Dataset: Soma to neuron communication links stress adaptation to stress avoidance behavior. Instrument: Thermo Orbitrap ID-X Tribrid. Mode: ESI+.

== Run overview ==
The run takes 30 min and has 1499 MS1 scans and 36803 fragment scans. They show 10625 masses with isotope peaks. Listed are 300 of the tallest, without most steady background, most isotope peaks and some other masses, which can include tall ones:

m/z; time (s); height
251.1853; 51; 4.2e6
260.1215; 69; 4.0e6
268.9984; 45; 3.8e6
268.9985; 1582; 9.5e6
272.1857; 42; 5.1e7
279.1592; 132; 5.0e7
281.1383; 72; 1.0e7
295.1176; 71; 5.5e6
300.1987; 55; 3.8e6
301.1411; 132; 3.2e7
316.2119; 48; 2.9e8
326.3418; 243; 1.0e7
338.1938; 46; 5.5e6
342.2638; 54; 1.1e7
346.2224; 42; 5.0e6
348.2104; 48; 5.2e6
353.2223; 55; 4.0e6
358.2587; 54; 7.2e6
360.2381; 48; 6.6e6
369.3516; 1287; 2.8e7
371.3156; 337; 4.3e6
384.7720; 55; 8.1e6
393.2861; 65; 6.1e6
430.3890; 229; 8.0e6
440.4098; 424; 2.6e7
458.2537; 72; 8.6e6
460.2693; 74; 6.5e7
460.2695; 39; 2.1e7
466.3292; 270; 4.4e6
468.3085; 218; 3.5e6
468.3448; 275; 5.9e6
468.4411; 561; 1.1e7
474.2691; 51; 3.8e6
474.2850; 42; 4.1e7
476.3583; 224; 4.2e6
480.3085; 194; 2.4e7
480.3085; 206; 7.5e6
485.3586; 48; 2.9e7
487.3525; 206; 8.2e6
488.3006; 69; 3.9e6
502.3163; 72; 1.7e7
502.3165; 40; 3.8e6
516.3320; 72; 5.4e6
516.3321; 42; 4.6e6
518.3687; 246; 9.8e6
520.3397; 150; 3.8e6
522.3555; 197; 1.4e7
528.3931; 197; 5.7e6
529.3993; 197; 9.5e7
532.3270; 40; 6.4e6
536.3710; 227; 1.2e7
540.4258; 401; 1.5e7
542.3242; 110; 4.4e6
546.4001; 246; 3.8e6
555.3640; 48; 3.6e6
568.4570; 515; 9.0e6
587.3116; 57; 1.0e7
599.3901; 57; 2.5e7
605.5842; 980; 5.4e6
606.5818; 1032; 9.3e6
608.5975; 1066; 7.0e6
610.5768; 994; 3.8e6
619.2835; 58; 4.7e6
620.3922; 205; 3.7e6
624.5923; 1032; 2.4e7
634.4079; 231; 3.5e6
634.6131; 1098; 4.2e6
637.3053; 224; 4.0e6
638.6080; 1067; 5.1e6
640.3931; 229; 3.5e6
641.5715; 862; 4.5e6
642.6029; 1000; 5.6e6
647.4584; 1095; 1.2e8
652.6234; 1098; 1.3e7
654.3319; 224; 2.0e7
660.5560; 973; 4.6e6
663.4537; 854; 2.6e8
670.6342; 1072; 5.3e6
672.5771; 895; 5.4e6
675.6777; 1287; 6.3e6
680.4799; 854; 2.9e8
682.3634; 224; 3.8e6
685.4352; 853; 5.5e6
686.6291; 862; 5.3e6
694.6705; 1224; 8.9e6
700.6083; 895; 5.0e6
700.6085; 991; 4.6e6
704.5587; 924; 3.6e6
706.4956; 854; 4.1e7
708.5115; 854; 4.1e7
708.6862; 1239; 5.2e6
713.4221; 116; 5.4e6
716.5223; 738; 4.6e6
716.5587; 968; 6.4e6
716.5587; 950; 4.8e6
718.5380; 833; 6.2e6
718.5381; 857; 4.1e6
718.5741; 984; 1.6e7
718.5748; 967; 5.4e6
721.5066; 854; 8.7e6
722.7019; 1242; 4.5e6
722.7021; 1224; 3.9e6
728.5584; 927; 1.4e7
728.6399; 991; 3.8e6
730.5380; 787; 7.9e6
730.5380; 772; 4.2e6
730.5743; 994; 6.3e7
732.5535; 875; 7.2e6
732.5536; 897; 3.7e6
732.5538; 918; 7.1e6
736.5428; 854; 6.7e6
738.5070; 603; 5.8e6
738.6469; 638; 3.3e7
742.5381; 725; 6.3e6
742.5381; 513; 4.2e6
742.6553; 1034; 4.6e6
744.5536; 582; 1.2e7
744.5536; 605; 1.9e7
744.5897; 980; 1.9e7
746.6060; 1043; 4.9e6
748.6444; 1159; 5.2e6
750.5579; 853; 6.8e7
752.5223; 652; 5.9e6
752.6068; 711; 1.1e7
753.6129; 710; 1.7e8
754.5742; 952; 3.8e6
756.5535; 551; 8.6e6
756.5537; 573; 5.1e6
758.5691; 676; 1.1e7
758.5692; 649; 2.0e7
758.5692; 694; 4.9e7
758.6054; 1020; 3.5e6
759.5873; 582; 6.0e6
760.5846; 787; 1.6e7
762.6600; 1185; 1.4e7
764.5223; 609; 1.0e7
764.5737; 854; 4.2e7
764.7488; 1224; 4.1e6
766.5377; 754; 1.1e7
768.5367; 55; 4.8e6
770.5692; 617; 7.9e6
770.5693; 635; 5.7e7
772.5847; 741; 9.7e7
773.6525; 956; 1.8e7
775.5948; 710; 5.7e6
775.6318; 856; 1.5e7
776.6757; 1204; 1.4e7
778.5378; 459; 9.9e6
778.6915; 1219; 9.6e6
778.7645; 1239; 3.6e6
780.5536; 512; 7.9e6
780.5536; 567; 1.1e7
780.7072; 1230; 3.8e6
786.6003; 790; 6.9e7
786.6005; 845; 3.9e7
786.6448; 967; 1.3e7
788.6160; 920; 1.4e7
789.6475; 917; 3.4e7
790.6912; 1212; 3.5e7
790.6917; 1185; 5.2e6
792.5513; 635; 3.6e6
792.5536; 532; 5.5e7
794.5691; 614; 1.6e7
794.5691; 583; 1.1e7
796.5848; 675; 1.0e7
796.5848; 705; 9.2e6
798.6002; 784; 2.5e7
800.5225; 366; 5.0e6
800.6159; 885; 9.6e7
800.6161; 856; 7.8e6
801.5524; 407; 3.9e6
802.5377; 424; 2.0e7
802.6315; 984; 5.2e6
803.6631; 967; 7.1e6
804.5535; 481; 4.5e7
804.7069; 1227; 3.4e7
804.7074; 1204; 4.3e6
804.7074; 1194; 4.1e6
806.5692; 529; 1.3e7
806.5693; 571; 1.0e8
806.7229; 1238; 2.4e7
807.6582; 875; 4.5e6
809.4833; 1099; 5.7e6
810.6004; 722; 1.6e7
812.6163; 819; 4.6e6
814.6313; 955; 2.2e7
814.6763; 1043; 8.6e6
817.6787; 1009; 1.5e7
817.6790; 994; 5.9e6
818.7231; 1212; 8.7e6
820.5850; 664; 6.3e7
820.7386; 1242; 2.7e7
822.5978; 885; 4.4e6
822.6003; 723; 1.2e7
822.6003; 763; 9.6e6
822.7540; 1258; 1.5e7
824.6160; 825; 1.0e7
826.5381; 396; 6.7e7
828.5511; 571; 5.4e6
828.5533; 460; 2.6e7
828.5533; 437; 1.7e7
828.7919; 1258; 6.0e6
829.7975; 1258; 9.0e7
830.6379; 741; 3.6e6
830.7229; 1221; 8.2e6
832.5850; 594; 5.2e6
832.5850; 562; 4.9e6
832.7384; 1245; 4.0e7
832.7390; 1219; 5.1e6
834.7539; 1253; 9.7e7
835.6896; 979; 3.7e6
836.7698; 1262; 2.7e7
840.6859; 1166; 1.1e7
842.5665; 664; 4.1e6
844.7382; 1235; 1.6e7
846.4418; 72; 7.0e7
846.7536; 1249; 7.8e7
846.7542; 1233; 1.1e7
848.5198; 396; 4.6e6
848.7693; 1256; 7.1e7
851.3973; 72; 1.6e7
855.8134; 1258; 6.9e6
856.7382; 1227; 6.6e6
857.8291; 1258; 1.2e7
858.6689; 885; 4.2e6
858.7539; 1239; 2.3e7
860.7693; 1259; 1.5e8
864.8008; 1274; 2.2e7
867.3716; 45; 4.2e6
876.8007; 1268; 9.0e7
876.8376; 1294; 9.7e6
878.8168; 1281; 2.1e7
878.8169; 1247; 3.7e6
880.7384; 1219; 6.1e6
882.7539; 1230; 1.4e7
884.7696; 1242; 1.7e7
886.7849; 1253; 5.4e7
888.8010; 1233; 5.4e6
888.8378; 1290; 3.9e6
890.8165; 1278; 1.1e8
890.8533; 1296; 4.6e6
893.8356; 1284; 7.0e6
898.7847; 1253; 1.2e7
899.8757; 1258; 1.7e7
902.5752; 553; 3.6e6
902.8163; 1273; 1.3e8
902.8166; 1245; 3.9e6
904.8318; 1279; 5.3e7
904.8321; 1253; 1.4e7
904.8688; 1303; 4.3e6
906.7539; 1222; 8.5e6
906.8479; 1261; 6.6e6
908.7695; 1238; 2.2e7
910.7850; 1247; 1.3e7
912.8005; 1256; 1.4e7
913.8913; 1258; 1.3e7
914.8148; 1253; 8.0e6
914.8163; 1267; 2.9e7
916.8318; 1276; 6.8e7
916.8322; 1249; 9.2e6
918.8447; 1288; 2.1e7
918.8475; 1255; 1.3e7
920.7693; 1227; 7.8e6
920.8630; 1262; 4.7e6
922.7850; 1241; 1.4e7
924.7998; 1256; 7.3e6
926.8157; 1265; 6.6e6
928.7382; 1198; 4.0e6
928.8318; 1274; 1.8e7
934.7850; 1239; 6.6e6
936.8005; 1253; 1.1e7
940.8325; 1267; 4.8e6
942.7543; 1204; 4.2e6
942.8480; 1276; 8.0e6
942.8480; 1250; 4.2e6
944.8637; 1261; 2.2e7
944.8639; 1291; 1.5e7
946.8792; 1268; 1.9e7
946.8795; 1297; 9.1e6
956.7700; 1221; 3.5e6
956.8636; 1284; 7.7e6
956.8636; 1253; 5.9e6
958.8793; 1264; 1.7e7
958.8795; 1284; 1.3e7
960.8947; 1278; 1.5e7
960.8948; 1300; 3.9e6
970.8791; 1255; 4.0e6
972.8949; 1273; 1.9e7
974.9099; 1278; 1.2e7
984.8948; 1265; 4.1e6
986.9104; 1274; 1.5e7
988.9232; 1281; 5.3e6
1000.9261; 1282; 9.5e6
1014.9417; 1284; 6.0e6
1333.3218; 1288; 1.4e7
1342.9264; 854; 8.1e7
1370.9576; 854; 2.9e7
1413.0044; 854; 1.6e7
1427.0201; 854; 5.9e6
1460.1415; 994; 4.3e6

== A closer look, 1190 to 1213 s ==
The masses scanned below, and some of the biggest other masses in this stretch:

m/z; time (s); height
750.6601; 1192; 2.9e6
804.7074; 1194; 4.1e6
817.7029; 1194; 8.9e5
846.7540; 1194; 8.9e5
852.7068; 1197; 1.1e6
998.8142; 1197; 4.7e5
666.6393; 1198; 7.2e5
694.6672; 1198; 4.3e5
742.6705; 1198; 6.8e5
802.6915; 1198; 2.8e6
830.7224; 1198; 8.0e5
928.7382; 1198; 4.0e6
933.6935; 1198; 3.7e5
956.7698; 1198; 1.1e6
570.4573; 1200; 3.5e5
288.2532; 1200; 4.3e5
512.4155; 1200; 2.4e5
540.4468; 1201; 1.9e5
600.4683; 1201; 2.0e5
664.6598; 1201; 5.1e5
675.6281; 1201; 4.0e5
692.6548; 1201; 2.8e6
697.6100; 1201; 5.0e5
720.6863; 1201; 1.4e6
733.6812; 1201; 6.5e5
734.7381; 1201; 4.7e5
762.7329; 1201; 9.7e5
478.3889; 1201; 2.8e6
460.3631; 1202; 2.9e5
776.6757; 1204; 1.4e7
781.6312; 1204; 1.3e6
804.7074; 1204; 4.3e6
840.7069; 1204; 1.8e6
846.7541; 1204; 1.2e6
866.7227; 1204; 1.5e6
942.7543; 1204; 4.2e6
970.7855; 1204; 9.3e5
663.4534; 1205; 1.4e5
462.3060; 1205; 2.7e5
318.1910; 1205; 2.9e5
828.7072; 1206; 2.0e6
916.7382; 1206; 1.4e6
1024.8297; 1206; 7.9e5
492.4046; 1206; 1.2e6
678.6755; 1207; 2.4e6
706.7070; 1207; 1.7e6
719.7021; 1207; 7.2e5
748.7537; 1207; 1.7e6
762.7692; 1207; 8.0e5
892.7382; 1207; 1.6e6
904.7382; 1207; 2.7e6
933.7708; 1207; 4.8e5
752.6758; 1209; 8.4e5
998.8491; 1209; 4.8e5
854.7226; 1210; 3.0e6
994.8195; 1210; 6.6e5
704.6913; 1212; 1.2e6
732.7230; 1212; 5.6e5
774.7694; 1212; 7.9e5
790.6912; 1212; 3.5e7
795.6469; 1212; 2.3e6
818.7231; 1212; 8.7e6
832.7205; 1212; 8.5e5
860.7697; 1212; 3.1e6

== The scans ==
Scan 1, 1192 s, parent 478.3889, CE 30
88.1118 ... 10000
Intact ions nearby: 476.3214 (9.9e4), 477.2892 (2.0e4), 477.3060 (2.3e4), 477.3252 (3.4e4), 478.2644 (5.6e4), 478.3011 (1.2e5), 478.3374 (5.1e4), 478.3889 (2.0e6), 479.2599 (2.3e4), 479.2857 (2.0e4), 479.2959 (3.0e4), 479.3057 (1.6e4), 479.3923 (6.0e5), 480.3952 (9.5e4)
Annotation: Composition C29H52NO4+; not identified further. (p = 0.93). Likely class: Steroids and steroid derivatives.
Peak assignments:
  88.1118 = C5H14N+

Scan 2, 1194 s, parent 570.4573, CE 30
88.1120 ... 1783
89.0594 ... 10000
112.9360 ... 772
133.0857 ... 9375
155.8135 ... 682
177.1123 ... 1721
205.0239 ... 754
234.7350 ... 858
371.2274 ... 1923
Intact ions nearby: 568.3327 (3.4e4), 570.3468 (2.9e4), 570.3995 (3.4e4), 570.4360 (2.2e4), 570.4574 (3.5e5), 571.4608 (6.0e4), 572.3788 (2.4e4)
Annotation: C29H64NO9+; most likely C29H60O9 as [M+NH4]+. No structure assigned. (p = 0.93). Likely class: Organooxygen compounds.
Peak assignments:
  89.0594 = C4H9O2+
  133.0857 = C6H13O3+
  177.1123 = C8H17O4+
  371.2274 = C16H35O9+
Structure candidates for C29H60O9 [M+NH4]+, most likely first:
  CCCCCCCCCCCC(C)OCCOCCOCCOCCOCCOCCOCCOCCO: 26%
  CCCCCCCCCCCCCOCCOCCOCCOCCOCCOCCOCCOCCO: 14%
  CCCCCCCCCCC(CC)OCCOCCOCCOCCOCCOCCOCCOCCO (in silico): 4%
  CCCCCCC(CCCCCC)OCCOCCOCCOCCOCCOCCOCCOCCO (in silico): 3%
  none of these: 53%

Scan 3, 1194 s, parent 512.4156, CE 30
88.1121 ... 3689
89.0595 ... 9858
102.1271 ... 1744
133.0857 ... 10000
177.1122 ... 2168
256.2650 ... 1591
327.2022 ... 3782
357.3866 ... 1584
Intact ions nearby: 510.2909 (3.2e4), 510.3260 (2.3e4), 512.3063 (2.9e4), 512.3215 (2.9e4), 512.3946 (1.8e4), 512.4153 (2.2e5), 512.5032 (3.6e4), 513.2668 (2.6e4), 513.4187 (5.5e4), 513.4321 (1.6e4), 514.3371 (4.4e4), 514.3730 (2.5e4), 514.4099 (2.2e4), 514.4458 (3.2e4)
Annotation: Composition C26H58NO8+; not identified further. (p = 0.99).
Peak assignments:
  89.0595 = C4H9O2+
  133.0857 = C6H13O3+
  177.1122 = C8H17O4+

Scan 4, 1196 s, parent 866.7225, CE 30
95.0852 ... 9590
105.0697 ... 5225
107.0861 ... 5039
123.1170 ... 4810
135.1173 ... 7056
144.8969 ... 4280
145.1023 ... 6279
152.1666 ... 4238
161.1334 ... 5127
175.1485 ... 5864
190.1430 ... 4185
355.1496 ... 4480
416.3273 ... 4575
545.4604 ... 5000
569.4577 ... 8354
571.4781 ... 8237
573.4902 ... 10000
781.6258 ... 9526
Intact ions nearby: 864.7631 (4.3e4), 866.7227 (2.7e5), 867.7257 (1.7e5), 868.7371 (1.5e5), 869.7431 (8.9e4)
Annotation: Composition C55H96NO6+; not identified further. (p = 1.00). Likely class: Glycerolipids.
Peak assignments:
  95.0852 = C7H11+
  105.0697 = C8H9+
  107.0861 = C8H11+
  123.1170 = C9H15+
  135.1173 = C10H15+
  175.1485 = C13H19+
  190.1430 = C9H20NO3+
  416.3273 = C27H44O3+•
  573.4902 = C40H63NO+•

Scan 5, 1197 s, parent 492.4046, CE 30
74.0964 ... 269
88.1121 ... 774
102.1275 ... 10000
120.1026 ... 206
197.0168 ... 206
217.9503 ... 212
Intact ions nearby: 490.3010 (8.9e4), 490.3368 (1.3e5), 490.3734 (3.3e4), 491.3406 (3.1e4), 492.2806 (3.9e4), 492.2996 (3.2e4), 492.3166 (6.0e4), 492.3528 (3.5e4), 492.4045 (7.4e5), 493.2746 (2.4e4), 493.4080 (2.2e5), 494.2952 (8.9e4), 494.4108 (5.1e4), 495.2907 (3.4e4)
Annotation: Tentative composition C30H54NO4+. (p = 0.80)

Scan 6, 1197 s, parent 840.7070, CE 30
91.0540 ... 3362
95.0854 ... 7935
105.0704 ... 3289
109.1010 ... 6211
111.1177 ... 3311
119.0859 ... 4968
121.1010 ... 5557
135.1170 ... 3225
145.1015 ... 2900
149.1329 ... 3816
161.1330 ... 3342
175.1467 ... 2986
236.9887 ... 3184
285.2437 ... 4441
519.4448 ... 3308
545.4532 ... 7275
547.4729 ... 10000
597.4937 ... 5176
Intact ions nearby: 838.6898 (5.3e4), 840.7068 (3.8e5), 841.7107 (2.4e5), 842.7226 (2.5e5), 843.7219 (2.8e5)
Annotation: Composition C53H94NO6+; not identified further. (p = 1.00).
Peak assignments:
  91.0540 = C7H7+
  95.0854 = C7H11+
  105.0704 = C8H9+
  109.1010 = C8H13+
  119.0859 = C9H11+
  121.1010 = C9H13+
  135.1170 = C10H15+
  145.1015 = C11H13+
  149.1329 = C11H17+
  161.1330 = C12H17+
  547.4729 = C38H61NO+•

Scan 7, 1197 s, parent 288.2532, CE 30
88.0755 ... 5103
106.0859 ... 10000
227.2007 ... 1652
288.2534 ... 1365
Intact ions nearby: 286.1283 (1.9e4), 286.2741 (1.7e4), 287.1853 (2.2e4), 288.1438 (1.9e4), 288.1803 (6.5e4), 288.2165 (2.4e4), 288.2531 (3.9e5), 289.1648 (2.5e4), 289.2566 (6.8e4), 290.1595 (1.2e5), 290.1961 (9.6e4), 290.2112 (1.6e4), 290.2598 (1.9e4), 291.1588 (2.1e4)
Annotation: [M+H]+ of C16H33NO3: Lauryl diethanolamide, CCCCCCCCCCCC(=O)N(CCO)CCO, or an isomer much like it. (p = 0.99). Likely class: Fatty Acyls.
Peak assignments:
  88.0755 = C4H10NO+
  106.0859 = C4H12NO2+
  227.2007 = C14H27O2+ (C2H7NO lost)
  288.2534 = precursor
Structure candidates for C16H33NO3 [M+H]+, most likely first:
  Lauryl diethanolamide, CCCCCCCCCCCC(=O)N(CCO)CCO: 16%
  none of these: 84%

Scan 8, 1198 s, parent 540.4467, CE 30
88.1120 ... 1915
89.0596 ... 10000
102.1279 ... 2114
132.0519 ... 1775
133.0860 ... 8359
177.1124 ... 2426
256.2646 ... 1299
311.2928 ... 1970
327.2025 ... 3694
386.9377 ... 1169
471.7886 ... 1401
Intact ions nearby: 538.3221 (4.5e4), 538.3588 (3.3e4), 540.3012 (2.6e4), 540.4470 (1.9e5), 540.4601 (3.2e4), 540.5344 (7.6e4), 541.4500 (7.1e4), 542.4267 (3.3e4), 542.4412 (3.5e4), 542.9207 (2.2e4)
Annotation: Composition C28H62NO8+; not identified further. (p = 0.98) Likely class: Organooxygen compounds.

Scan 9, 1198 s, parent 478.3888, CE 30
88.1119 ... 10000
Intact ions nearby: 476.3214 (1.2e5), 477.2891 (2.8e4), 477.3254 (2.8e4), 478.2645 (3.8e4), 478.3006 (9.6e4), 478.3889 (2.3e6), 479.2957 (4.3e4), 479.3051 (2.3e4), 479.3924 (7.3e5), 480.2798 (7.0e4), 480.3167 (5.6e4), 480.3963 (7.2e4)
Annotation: Composition C29H52NO4+; not identified further. (p = 0.97).
Peak assignments:
  88.1119 = C5H14N+

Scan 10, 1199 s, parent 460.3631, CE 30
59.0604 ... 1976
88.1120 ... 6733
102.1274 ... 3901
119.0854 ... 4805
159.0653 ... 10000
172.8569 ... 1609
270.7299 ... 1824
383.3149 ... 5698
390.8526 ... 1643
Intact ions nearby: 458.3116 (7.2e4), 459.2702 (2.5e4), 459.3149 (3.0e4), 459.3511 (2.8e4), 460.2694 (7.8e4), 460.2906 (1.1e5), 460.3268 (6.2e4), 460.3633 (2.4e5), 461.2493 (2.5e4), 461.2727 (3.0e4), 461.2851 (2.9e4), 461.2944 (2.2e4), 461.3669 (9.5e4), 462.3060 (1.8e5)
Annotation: Composition C25H50NO6+; not identified further. (p = 0.96).
Peak assignments:
  119.0854 = C9H11+
  159.0653 = C7H11O4+
  383.3149 = C23H43O4+ (C2H7NO2 lost)

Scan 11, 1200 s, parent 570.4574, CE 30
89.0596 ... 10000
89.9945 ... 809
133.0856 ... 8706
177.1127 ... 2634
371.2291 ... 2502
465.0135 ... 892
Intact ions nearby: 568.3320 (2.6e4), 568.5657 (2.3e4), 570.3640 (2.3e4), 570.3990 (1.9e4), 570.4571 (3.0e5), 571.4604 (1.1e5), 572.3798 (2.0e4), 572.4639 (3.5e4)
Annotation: C29H64NO9+; most likely C29H60O9 as [M+NH4]+. No structure assigned. (p = 0.95).
Peak assignments:
  89.0596 = C4H9O2+
  133.0856 = C6H13O3+
  177.1127 = C8H17O4+
Structure candidates for C29H60O9 [M+NH4]+, most likely first:
  CCCCCCCCCCCC(C)OCCOCCOCCOCCOCCOCCOCCOCCO: 26%
  CCCCCCCCCCCCCOCCOCCOCCOCCOCCOCCOCCOCCO: 14%
  CCCCCCCCCCC(CC)OCCOCCOCCOCCOCCOCCOCCOCCO (in silico): 4%
  CCCCCCC(CCCCCC)OCCOCCOCCOCCOCCOCCOCCOCCO (in silico): 3%
  none of these: 53%

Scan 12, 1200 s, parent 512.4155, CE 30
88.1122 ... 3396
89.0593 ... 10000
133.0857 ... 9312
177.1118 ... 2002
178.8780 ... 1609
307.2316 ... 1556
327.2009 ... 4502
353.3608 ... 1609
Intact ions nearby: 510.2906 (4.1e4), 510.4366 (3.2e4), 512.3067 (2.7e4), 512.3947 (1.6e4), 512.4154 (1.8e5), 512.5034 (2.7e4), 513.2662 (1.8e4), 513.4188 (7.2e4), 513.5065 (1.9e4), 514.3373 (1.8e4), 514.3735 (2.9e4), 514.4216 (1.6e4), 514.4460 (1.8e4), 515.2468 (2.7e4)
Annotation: Composition C26H58NO8+; not identified further. (p = 0.99). Likely class: Organooxygen compounds.
Peak assignments:
  89.0593 = C4H9O2+
  133.0857 = C6H13O3+
  177.1118 = C8H17O4+
  327.2009 = C14H31O8+

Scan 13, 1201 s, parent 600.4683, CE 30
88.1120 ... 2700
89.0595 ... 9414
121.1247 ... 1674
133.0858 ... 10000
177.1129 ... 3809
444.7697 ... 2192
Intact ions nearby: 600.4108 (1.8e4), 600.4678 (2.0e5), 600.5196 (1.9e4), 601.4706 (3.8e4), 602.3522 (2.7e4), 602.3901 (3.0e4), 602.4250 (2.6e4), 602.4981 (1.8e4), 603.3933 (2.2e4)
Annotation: Composition C30H66NO10+; not identified further. (p = 0.99). Likely class: Organooxygen compounds.
Peak assignments:
  89.0595 = C4H9O2+
  133.0858 = C6H13O3+

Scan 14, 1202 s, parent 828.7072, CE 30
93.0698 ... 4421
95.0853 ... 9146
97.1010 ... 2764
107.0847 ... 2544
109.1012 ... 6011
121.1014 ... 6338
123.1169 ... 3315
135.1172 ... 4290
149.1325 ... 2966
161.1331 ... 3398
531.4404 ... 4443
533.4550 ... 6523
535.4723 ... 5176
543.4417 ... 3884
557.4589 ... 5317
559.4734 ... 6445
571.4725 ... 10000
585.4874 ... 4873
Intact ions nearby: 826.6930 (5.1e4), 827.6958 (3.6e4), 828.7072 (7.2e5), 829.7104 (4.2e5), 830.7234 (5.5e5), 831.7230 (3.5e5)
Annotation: Lipid: TG 49:5 (C52H90O6, [M+NH4]+). Only the total of carbons and double bonds is known.
Peak assignments:
  93.0698 = C7H9+
  95.0853 = C7H11+
  97.1010 = C7H13+
  107.0847 = C8H11+
  109.1012 = C8H13+
  121.1014 = C9H13+
  123.1169 = C9H15+
  135.1172 = C10H15+
  149.1325 = C11H17+
  161.1331 = C12H17+
  531.4404 = C34H59O4+
  533.4550 = C34H61O4+
  535.4723 = C34H63O4+
  571.4725 = C37H63O4+
  585.4874 = C38H65O4+

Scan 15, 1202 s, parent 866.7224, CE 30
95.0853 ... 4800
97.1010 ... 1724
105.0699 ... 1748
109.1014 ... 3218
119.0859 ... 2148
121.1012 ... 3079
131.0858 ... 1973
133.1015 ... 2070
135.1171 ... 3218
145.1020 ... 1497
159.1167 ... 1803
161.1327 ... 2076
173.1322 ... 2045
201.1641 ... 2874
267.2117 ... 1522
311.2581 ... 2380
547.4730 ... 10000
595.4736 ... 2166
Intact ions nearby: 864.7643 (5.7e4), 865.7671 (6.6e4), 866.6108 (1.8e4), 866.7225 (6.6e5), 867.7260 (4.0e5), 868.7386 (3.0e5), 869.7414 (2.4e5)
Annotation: Composition C55H96NO6+; not identified further. (p = 1.00). Likely class: Glycerolipids.
Peak assignments:
  95.0853 = C7H11+
  97.1010 = C7H13+
  105.0699 = C8H9+
  109.1014 = C8H13+
  119.0859 = C9H11+
  121.1012 = C9H13+
  131.0858 = C10H11+
  133.1015 = C10H13+
  135.1171 = C10H15+
  159.1167 = C12H15+
  161.1327 = C12H17+
  173.1322 = C13H17+
  201.1641 = C15H21+
  311.2581 = C19H35O3+
  547.4730 = C38H61NO+•

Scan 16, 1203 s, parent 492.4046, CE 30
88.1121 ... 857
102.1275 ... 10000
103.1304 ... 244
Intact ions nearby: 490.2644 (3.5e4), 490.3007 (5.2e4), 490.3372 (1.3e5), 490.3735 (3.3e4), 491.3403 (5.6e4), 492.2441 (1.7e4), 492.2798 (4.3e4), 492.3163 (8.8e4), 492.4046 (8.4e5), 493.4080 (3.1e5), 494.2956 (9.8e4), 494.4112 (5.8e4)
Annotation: Tentative composition C30H54NO4+. (p = 0.65).
Peak assignments:
  88.1121 = C5H14N+
  102.1275 = C6H16N+

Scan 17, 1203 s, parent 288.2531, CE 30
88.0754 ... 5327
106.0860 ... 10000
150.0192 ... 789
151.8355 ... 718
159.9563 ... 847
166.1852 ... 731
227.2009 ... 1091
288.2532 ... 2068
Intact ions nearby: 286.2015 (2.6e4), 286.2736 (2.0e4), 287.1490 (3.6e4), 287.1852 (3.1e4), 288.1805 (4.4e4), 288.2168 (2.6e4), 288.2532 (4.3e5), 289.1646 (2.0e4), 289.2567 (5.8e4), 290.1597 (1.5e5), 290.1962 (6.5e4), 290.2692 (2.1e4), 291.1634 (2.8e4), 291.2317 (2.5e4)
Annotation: [M+H]+ of C16H33NO3: Lauryl diethanolamide, CCCCCCCCCCCC(=O)N(CCO)CCO, or an isomer much like it. (p = 0.98). Likely class: Fatty Acyls.
Peak assignments:
  88.0754 = C4H10NO+
  106.0860 = C4H12NO2+
  227.2009 = C14H27O2+ (C2H7NO lost)
  288.2532 = precursor
Structure candidates for C16H33NO3 [M+H]+, most likely first:
  Lauryl diethanolamide, CCCCCCCCCCCC(=O)N(CCO)CCO: 16%
  none of these: 84%

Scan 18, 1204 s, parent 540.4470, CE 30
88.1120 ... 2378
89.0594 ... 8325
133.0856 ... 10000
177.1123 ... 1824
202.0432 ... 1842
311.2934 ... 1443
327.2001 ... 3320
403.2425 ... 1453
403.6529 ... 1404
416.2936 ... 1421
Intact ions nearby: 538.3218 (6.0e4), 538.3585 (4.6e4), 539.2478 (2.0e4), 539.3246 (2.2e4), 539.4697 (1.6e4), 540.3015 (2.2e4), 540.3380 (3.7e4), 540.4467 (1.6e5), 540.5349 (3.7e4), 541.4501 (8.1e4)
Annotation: Composition C28H62NO8+; not identified further. (p = 0.98).
Peak assignments:
  327.2001 = C14H31O8+

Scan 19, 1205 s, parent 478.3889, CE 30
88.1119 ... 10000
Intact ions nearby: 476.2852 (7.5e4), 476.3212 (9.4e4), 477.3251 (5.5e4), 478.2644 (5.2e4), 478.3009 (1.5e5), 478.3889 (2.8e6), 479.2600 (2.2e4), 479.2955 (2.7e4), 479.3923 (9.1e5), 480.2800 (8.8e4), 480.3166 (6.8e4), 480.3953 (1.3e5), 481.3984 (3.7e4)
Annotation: Composition C29H52NO4+; not identified further. (p = 0.97).
Peak assignments:
  88.1119 = C5H14N+

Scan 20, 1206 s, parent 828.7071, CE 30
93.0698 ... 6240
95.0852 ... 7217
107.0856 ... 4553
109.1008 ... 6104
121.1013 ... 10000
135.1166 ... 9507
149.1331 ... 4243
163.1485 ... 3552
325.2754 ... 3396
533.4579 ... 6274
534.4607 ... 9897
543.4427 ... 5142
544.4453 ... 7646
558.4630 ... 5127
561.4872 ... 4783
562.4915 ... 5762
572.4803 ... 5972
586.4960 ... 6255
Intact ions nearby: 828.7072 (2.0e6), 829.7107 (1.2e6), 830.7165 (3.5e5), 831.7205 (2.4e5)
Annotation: Composition C52H94NO6+; not identified further. (p = 0.93). Likely class: Glycerolipids.
Peak assignments:
  93.0698 = C7H9+
  95.0852 = C7H11+
  107.0856 = C8H11+
  109.1008 = C8H13+
  121.1013 = C9H13+
  135.1166 = C10H15+
  149.1331 = C11H17+
  163.1485 = C12H19+
  325.2754 = C23H35N+•
  558.4630 = C36H62O4+•
  561.4872 = C36H65O4+
  572.4803 = C37H64O4+•
  586.4960 = C38H66O4+•

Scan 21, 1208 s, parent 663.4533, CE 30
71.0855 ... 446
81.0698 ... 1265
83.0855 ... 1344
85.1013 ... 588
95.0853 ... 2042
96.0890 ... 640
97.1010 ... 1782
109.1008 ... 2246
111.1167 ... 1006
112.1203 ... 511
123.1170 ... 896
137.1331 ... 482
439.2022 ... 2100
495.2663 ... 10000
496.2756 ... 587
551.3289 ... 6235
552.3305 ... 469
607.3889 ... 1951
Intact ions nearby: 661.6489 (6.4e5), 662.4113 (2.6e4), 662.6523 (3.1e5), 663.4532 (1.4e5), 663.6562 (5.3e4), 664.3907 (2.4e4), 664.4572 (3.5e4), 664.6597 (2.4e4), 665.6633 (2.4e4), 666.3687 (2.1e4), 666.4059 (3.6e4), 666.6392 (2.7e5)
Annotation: [M+H]+ of C42H63O4P, probably Tris(2,4-di-tert-butylphenyl)phosphate, CC(C)(C)c1ccc(OP(=O)(Oc2ccc(C(C)(C)C)cc2C(C)(C)C)Oc2ccc(C(C)(C)C)cc2C(C)(C)C)c(C(C)(C)C)c1. (p = 0.74).
Peak assignments:
  71.0855 = C5H11+
  81.0698 = C6H9+
  83.0855 = C6H11+
  85.1013 = C6H13+
  95.0853 = C7H11+
  97.1010 = C7H13+
  109.1008 = C8H13+
  111.1167 = C8H15+
  123.1170 = C9H15+
  137.1331 = C10H17+
  439.2022 = C26H32O4P+
  495.2663 = C30H40O4P+
  551.3289 = C34H48O4P+
  607.3889 = C38H56O4P+ (C4H8 lost)
Structure candidates for C42H63O4P [M+H]+, most likely first:
  Tris(2,4-di-tert-butylphenyl)phosphate, CC(C)(C)c1ccc(OP(=O)(Oc2ccc(C(C)(C)C)cc2C(C)(C)C)Oc2ccc(C(C)(C)C)cc2C(C)(C)C)c(C(C)(C)C)c1: 74%
  tris(3,5-ditert-butylphenyl) phosphate, CC(C)(C)c1cc(OP(=O)(Oc2cc(C(C)(C)C)cc(C(C)(C)C)c2)Oc2cc(C(C)(C)C)cc(C(C)(C)C)c2)cc(C(C)(C)C)c1: 4%
  none of these: 22%

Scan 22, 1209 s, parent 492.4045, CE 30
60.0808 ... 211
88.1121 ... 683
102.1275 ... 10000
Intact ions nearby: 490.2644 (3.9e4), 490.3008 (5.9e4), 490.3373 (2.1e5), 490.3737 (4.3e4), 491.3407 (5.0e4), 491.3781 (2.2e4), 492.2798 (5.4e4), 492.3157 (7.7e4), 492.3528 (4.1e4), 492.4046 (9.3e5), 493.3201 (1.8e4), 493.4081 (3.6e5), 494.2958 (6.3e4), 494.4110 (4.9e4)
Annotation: Tentative composition C30H54NO4+. (p = 0.65).
Peak assignments:
  88.1121 = C5H14N+
  102.1275 = C6H16N+

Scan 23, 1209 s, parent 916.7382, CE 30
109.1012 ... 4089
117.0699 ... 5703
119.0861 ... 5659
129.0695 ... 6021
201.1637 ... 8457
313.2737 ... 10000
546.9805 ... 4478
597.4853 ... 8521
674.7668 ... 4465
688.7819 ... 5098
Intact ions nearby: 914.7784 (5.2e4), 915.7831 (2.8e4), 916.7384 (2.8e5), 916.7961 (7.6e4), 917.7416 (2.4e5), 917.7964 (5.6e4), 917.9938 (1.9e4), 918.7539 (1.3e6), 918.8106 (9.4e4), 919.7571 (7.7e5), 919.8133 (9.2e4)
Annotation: Tentative composition C59H98NO6+.
Peak assignments:
  109.1012 = C8H13+
  117.0699 = C9H9+
  119.0861 = C9H11+
  129.0695 = C10H9+
  201.1637 = C15H21+
  313.2737 = C19H37O3+
  597.4853 = C39H65O4+

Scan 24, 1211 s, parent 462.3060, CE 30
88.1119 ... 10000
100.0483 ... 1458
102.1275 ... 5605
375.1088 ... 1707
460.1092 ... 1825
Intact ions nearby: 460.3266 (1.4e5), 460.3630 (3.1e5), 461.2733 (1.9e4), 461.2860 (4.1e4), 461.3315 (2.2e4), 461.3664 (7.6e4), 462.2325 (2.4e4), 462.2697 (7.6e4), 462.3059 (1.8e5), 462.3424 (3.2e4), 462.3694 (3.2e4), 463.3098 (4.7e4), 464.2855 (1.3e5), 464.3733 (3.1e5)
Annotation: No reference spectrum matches. Ranked ion formulas (unconfirmed): C23H44NO8+ 0.36. Fragments with one fitting formula: 102.1275 C6H16N+, 88.1119 C5H14N+.

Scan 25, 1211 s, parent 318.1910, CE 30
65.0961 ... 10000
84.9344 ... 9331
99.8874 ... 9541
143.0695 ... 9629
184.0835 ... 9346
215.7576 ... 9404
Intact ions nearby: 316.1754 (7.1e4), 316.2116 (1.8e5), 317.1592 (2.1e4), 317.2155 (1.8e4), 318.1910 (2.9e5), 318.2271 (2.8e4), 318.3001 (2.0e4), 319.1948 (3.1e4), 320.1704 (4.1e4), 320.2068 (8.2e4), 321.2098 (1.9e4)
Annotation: Tentative composition C15H28NO6+. A better scan would help confirm this. Some main peaks are unassigned, so the spectrum may be mixed.

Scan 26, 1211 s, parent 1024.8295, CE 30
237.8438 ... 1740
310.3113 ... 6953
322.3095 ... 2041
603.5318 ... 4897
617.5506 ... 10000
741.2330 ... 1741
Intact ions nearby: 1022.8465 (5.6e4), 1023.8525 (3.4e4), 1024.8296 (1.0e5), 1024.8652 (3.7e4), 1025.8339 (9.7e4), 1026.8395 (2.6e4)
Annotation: Tentative composition C60H115NO9P+.

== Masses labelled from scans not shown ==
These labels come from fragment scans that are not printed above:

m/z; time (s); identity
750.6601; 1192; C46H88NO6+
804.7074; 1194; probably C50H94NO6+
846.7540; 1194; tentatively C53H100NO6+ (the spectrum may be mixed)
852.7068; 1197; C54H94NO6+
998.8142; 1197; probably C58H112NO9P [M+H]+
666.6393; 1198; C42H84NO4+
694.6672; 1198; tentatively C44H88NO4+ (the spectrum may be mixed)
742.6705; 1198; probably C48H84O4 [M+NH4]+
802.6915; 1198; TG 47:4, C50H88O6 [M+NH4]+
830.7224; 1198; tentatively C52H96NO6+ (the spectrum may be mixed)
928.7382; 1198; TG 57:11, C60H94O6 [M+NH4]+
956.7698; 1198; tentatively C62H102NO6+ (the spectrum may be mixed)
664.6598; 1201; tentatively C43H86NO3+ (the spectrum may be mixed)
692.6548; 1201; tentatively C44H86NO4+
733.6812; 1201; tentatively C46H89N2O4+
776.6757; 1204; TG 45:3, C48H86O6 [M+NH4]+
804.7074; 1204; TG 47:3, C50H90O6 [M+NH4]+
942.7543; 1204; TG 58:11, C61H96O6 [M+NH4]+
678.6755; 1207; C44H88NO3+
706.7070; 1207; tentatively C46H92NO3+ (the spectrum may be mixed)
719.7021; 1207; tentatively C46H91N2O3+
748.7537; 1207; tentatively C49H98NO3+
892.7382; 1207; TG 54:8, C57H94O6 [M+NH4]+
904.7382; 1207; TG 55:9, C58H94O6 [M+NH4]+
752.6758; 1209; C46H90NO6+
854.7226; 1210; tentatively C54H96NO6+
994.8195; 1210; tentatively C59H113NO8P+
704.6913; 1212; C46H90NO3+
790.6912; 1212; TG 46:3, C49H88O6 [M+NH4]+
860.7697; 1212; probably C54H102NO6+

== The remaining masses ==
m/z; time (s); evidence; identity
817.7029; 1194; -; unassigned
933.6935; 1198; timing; probably [M+Na]+ of the molecule that gives 928.7382 (TG 57:11)
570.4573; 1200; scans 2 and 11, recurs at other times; probably C29H60O9 [M+NH4]+ (perhaps background, or a peak's tail)
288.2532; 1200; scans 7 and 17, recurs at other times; Lauryl diethanolamide or an isomer, C16H33NO3 [M+H]+, usually a lab contaminant (perhaps background, or a peak's tail)
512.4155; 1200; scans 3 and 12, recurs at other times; C26H58NO8+ (perhaps background, or a peak's tail)
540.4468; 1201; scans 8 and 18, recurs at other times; C28H62NO8+ (perhaps background, or a peak's tail)
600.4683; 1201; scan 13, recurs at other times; C30H66NO10+ (perhaps background, or a peak's tail)
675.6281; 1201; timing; probably [M+H]+ of the molecule that gives 692.6548 (tentatively C44H82O4)
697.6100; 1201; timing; probably [M+Na]+ of the molecule that gives 692.6548 (tentatively C44H82O4)
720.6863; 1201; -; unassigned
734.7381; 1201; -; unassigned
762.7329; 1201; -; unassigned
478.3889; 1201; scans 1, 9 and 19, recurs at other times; C29H52NO4+ (perhaps background, or a peak's tail)
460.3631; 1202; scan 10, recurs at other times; C25H50NO6+ (perhaps background, or a peak's tail)
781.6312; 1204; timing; probably [M+Na]+ of the molecule that gives 776.6757 (TG 45:3)
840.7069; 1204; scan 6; C53H94NO6+
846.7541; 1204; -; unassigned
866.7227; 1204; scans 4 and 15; C55H96NO6+
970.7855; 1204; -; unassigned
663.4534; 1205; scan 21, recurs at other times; likely Tris(2,4-di-tert-butylphenyl)phosphate, C42H63O4P [M+H]+, usually a lab contaminant (perhaps background, or a peak's tail)
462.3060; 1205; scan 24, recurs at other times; unassigned (perhaps background, or a peak's tail)
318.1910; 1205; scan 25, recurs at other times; tentatively C15H28NO6+ (the spectrum may be mixed) (perhaps background, or a peak's tail)
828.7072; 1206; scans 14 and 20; TG 49:5, C52H90O6 [M+NH4]+
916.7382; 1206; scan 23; tentatively C59H98NO6+
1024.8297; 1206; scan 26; tentatively C60H115NO9P+
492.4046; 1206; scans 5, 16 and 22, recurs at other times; tentatively C30H54NO4+ (perhaps background, or a peak's tail)
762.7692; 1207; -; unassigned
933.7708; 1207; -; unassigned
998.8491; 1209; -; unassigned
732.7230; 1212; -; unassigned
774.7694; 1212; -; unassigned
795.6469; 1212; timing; probably [M+Na]+ of the molecule that gives 790.6912 (TG 46:3)
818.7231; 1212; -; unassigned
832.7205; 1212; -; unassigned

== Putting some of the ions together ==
- At 1198 s, 2 masses probably come from one molecule, TG 57:11 (C60H94O6): 928.7382 [M+NH4]+ and 933.6935 [M+Na]+.
- At 1201 s, 3 masses probably come from one molecule, C44H82O4: 692.6548 [M+NH4]+, 675.6281 [M+H]+ and 697.6100 [M+Na]+.
- At 1204 s, 2 masses probably come from one molecule, TG 45:3 (C48H86O6): 776.6757 [M+NH4]+ and 781.6312 [M+Na]+.
- At 1212 s, 2 masses probably come from one molecule, TG 46:3 (C49H88O6): 790.6912 [M+NH4]+ and 795.6469 [M+Na]+.